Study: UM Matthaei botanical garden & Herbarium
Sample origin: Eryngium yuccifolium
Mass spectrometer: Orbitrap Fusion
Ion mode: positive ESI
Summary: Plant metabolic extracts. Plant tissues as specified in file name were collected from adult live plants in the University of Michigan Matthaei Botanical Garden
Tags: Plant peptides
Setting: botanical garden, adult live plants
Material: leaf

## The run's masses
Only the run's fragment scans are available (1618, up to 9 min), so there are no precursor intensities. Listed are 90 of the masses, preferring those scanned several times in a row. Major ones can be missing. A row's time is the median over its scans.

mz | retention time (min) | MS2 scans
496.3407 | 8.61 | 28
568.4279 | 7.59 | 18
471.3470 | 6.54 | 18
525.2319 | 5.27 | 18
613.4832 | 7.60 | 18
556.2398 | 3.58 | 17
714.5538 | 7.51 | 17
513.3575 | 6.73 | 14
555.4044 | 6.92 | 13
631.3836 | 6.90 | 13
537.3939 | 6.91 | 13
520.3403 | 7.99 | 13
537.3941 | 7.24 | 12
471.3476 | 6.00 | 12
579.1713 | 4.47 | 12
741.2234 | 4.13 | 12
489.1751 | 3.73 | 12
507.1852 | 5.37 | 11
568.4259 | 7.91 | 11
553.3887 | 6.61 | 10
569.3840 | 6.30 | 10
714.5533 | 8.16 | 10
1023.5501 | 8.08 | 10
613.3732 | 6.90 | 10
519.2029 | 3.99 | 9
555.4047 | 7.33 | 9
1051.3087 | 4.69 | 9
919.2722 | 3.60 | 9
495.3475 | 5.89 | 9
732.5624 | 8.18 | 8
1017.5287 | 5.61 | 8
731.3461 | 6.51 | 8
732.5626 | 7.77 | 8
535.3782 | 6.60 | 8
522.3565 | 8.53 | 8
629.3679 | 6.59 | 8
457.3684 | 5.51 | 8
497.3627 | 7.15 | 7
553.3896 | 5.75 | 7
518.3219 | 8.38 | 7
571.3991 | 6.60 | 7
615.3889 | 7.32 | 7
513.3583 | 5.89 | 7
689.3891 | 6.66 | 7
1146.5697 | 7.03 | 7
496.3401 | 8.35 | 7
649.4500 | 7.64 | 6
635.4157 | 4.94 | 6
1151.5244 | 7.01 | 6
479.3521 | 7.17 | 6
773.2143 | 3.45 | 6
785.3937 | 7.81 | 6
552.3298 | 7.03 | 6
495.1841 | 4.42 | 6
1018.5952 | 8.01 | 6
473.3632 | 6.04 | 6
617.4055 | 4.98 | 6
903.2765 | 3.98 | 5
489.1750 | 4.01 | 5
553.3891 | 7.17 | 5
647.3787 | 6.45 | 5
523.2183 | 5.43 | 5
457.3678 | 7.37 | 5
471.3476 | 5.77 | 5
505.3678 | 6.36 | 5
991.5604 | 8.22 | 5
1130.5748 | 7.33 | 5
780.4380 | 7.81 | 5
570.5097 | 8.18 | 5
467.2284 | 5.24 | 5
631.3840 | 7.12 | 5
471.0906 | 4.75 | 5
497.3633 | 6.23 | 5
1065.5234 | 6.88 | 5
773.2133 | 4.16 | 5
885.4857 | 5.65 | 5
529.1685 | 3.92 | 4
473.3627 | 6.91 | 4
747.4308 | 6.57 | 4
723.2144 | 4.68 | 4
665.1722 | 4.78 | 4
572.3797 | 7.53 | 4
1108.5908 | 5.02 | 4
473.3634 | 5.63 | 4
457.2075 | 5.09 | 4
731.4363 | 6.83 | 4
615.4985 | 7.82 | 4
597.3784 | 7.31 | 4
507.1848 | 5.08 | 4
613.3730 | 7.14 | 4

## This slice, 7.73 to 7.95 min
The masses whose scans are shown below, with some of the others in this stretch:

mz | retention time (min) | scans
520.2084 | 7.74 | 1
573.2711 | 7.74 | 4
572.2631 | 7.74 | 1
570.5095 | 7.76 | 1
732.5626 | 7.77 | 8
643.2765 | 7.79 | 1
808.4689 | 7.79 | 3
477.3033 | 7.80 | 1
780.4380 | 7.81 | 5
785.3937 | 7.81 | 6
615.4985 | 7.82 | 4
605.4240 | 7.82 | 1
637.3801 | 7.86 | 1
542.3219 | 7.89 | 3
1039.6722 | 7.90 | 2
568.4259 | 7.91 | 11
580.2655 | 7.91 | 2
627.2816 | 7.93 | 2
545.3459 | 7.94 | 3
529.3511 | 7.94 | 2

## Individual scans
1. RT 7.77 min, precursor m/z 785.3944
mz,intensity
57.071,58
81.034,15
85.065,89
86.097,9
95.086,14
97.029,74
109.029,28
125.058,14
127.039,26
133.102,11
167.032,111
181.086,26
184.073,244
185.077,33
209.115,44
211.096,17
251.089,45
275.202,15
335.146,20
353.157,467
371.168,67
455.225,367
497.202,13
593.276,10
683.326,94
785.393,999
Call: Fragments with one fitting formula: 127.039 C6H7O3+, 109.029 C6H5O2+, 97.029 C5H5O2+, 85.065 C5H9O+.

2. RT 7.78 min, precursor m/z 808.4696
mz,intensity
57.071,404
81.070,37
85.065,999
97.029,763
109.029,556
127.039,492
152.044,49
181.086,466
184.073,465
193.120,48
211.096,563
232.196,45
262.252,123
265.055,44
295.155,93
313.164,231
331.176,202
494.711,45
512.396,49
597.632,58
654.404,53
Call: Fragments with one fitting formula: 127.039 C6H7O3+, 109.029 C6H5O2+, 97.029 C5H5O2+, 85.065 C5H9O+.

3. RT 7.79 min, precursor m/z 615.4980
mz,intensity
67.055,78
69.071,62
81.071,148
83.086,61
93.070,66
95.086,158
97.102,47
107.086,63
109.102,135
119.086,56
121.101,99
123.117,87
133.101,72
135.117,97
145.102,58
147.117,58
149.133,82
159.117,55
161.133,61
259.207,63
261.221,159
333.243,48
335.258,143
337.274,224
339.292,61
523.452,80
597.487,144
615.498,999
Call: Likely formula C39H66O5 ([M+H]+, ion C39H67O5+).
Peak formulas, by exact mass:
- 615.498 = C39H67O5+ precursor
- 523.452 = C36H59O2+
- 339.292 = C21H39O3+
- 337.274 = C21H37O3+
- 335.258 = C21H35O3+
- 333.243 = C21H33O3+
- 261.221 = C18H29O+
- 259.207 = C18H27O+
- 161.133 = C12H17+
- 159.117 = C12H15+
- 149.133 = C11H17+
- 147.117 = C11H15+
- 145.102 = C11H13+
- 135.117 = C10H15+
- 133.101 = C10H13+
- 123.117 = C9H15+
- 121.101 = C9H13+
- 119.086 = C9H11+
- 109.102 = C8H13+
- 107.086 = C8H11+
- 97.102 = C7H13+
- 95.086 = C7H11+
- 93.070 = C7H9+
- 83.086 = C6H11+
- 81.071 = C6H9+
- 69.071 = C5H9+
- 67.055 = C5H7+

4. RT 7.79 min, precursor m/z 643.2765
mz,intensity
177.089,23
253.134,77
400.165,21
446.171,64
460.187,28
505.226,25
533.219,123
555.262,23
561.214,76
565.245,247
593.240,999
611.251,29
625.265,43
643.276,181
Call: Likely formula C35H38N4O8 ([M+H]+, ion C35H39N4O8+).
Peak formulas, by exact mass:
- 643.276 = C35H39N4O8+ precursor
- 625.265 = C35H37N4O7+
- 593.240 = C34H33N4O6+
- 565.245 = C33H33N4O5+
- 561.214 = C33H29N4O5+
- 446.171 = C25H24N3O5+
- 253.134 = C16H17N2O+

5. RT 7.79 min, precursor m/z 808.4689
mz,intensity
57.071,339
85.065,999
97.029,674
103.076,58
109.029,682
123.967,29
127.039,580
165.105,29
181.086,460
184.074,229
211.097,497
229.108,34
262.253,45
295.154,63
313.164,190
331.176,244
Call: Likely formula C39H66O16 ([M+NH4]+, ion C39H70NO16+). Class: Saccharolipids.
Peak formulas, by exact mass:
- 331.176 = C16H27O7+
- 295.154 = C16H23O5+
- 262.253 = C18H32N+
- 211.097 = C11H15O4+
- 181.086 = C10H13O3+
- 127.039 = C6H7O3+
- 109.029 = C6H5O2+
- 103.076 = C5H11O2+
- 97.029 = C5H5O2+
- 85.065 = C5H9O+
- 57.071 = C4H9+

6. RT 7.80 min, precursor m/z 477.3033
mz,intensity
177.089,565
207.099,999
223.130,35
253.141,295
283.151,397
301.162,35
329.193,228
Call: No confident match or formula.

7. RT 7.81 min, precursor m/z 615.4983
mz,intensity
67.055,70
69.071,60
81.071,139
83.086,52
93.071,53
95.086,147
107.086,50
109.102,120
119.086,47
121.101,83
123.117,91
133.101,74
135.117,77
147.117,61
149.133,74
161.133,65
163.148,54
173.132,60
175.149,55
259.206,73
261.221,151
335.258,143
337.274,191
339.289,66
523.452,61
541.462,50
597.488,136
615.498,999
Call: Likely formula C39H66O5 ([M+H]+, ion C39H67O5+).
Peak formulas, by exact mass:
- 615.498 = C39H67O5+ precursor
- 597.488 = C39H65O4+
- 541.462 = C36H61O3+
- 523.452 = C36H59O2+
- 339.289 = C21H39O3+
- 337.274 = C21H37O3+
- 335.258 = C21H35O3+
- 261.221 = C18H29O+
- 259.206 = C18H27O+
- 175.149 = C13H19+
- 173.132 = C13H17+
- 163.148 = C12H19+
- 161.133 = C12H17+
- 149.133 = C11H17+
- 147.117 = C11H15+
- 135.117 = C10H15+
- 133.101 = C10H13+
- 123.117 = C9H15+
- 121.101 = C9H13+
- 119.086 = C9H11+
- 109.102 = C8H13+
- 107.086 = C8H11+
- 95.086 = C7H11+
- 93.071 = C7H9+
- 83.086 = C6H11+
- 81.071 = C6H9+
- 69.071 = C5H9+
- 67.055 = C5H7+

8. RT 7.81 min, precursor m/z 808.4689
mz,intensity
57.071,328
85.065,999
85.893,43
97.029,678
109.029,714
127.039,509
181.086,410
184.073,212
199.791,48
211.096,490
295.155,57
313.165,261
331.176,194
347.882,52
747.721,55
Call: Likely formula C39H66O16 ([M+NH4]+, ion C39H70NO16+).
Peak formulas, by exact mass:
- 331.176 = C16H27O7+
- 313.165 = C16H25O6+
- 295.155 = C16H23O5+
- 211.096 = C11H15O4+
- 181.086 = C10H13O3+
- 127.039 = C6H7O3+
- 109.029 = C6H5O2+
- 97.029 = C5H5O2+
- 85.065 = C5H9O+
- 57.071 = C4H9+

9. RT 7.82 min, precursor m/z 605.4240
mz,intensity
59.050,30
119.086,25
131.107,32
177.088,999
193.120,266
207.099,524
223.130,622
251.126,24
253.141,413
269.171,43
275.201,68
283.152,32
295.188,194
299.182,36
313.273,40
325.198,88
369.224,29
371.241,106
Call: Tentatively Polidocanol, CCCCCCCCCCCCOCCOCCOCCOCCOCCOCCOCCOCCOCCO or a related isomer (C30H62O10, [M+Na]+). This ion alone may not settle the call.
Peak formulas, by exact mass:
- 371.241 = C18H36NaO6+
- 275.201 = C18H27O2+

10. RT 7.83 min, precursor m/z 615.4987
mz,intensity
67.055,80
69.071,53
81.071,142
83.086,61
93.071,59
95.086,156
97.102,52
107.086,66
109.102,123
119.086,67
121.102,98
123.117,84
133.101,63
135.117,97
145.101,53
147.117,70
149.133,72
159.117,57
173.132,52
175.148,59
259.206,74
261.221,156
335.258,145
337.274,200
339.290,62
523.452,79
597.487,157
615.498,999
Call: Likely formula C39H66O5 ([M+H]+, ion C39H67O5+).
Peak formulas, by exact mass:
- 615.498 = C39H67O5+ precursor
- 597.487 = C39H65O4+
- 523.452 = C36H59O2+
- 339.290 = C21H39O3+
- 337.274 = C21H37O3+
- 335.258 = C21H35O3+
- 261.221 = C18H29O+
- 259.206 = C18H27O+
- 175.148 = C13H19+
- 173.132 = C13H17+
- 159.117 = C12H15+
- 149.133 = C11H17+
- 147.117 = C11H15+
- 145.101 = C11H13+
- 135.117 = C10H15+
- 133.101 = C10H13+
- 123.117 = C9H15+
- 121.102 = C9H13+
- 119.086 = C9H11+
- 109.102 = C8H13+
- 107.086 = C8H11+
- 97.102 = C7H13+
- 95.086 = C7H11+
- 93.071 = C7H9+
- 83.086 = C6H11+
- 81.071 = C6H9+
- 69.071 = C5H9+
- 67.055 = C5H7+

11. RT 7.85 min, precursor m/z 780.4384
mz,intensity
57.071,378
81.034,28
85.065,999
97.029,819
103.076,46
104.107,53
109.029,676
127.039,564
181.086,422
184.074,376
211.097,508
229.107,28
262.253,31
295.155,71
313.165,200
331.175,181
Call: Fragments with one fitting formula: 127.039 C6H7O3+, 109.029 C6H5O2+, 104.107 C5H14NO+, 97.029 C5H5O2+, 85.065 C5H9O+.

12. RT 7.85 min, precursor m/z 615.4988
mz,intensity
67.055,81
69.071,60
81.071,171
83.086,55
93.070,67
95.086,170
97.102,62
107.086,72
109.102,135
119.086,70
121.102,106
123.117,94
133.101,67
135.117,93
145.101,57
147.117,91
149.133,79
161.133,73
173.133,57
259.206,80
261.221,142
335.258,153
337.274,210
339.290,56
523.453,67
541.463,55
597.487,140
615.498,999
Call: Likely formula C39H66O5 ([M+H]+, ion C39H67O5+).
Peak formulas, by exact mass:
- 615.498 = C39H67O5+ precursor
- 541.463 = C36H61O3+
- 523.453 = C36H59O2+
- 339.290 = C21H39O3+
- 337.274 = C21H37O3+
- 335.258 = C21H35O3+
- 261.221 = C18H29O+
- 259.206 = C18H27O+
- 173.133 = C13H17+
- 161.133 = C12H17+
- 149.133 = C11H17+
- 147.117 = C11H15+
- 145.101 = C11H13+
- 135.117 = C10H15+
- 133.101 = C10H13+
- 123.117 = C9H15+
- 121.102 = C9H13+
- 119.086 = C9H11+
- 109.102 = C8H13+
- 107.086 = C8H11+
- 97.102 = C7H13+
- 95.086 = C7H11+
- 93.070 = C7H9+
- 83.086 = C6H11+
- 81.071 = C6H9+
- 69.071 = C5H9+
- 67.055 = C5H7+

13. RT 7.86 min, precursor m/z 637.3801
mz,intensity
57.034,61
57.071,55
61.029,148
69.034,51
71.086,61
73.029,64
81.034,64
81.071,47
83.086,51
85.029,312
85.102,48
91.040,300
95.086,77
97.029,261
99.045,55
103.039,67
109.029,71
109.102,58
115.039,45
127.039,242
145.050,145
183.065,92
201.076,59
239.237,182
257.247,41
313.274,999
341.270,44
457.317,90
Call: Best ion formula, uncertain: C31H57O13+.
Peak formulas, by exact mass:
- 457.317 = C25H45O7+
- 341.270 = C20H37O4+
- 313.274 = C19H37O3+
- 239.237 = C16H31O+
- 201.076 = C9H13O5+
- 183.065 = C9H11O4+
- 145.050 = C6H9O4+
- 127.039 = C6H7O3+
- 115.039 = C5H7O3+
- 109.102 = C8H13+
- 109.029 = C6H5O2+
- 103.039 = C4H7O3+
- 99.045 = C5H7O2+
- 97.029 = C5H5O2+
- 95.086 = C7H11+
- 91.040 = C3H7O3+
- 85.102 = C6H13+
- 85.029 = C4H5O2+
- 83.086 = C6H11+
- 81.071 = C6H9+
- 81.034 = C5H5O+
- 73.029 = C3H5O2+
- 71.086 = C5H11+
- 69.034 = C4H5O+
- 61.029 = C2H5O2+
- 57.071 = C4H9+
- 57.034 = C3H5O+

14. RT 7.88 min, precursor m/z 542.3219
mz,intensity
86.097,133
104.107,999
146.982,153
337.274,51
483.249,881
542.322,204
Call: Likely formula C26H50NO7P ([M+Na]+, ion C26H50NNaO7P+). Class: Glycerophospholipids.
Peak formulas, by exact mass:
- 542.322 = C26H50NNaO7P+ precursor
- 483.249 = C23H41NaO7P+
- 337.274 = C21H37O3+
- 146.982 = C2H5NaO4P+
- 104.107 = C5H14NO+
- 86.097 = C5H12N+

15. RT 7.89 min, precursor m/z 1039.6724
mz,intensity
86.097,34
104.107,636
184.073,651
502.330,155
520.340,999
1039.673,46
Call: Comes out with scan 14, and together they fit one molecule, C26H50NO7P, as [M+Na]+ there and [2M+H]+ here. So this ion is probably C52H101N2O14P2+.
Peak formulas, by exact mass:
- 1039.673 = C52H101N2O14P2+ precursor
- 502.330 = C26H49NO6P+
- 184.073 = C5H15NO4P+
- 104.107 = C5H14NO+

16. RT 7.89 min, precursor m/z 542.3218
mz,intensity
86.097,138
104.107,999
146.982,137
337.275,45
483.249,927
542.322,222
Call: Likely formula C26H50NO7P ([M+Na]+, ion C26H50NNaO7P+). Class: Glycerophospholipids.
Peak formulas, by exact mass:
- 542.322 = C26H50NNaO7P+ precursor
- 483.249 = C23H41NaO7P+
- 337.275 = C21H37O3+
- 146.982 = C2H5NaO4P+
- 104.107 = C5H14NO+
- 86.097 = C5H12N+

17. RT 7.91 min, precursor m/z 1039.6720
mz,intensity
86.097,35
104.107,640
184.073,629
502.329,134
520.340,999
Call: Comes out with scan 14, and together they fit one molecule, C26H50NO7P, as [M+Na]+ there and [2M+H]+ here. So this ion is probably C52H101N2O14P2+.
Peak formulas, by exact mass:
- 502.329 = C26H49NO6P+
- 184.073 = C5H15NO4P+
- 104.107 = C5H14NO+

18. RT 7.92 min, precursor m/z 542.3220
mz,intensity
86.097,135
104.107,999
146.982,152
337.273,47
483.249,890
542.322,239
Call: Likely formula C26H50NO7P ([M+Na]+, ion C26H50NNaO7P+).
Peak formulas, by exact mass:
- 542.322 = C26H50NNaO7P+ precursor
- 483.249 = C23H41NaO7P+
- 337.273 = C19H38NaO3+
- 146.982 = C2H5NaO4P+
- 104.107 = C5H14NO+
- 86.097 = C5H12N+

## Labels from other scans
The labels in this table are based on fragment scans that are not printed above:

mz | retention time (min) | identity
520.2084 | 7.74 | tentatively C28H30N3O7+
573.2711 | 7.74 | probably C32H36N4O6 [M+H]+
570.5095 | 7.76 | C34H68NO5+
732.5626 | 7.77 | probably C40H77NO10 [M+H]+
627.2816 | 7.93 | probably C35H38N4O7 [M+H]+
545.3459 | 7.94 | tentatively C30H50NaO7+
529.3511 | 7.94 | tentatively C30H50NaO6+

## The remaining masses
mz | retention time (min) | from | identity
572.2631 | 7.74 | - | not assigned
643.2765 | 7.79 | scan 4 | probably C35H38N4O8 [M+H]+
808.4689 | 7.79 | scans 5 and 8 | probably C39H66O16 [M+NH4]+
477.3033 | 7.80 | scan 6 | not assigned
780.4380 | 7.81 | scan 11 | not assigned
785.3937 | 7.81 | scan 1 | not assigned
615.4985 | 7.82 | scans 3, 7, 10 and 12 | probably C39H66O5 [M+H]+
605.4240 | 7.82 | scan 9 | tentatively Polidocanol or an isomer, C30H62O10 [M+Na]+, usually a lab contaminant
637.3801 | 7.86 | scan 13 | tentatively C31H57O13+
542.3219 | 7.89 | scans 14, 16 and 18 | probably C26H50NO7P [M+Na]+
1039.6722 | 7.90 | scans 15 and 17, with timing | probably [2M+H]+ of the molecule that gives 542.3219 (C26H50NO7P)
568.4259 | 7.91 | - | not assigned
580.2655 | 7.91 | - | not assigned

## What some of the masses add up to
- At 7.89 min, 2 masses probably come from one molecule, C26H50NO7P: 542.3219 [M+Na]+ and 1039.6722 [2M+H]+.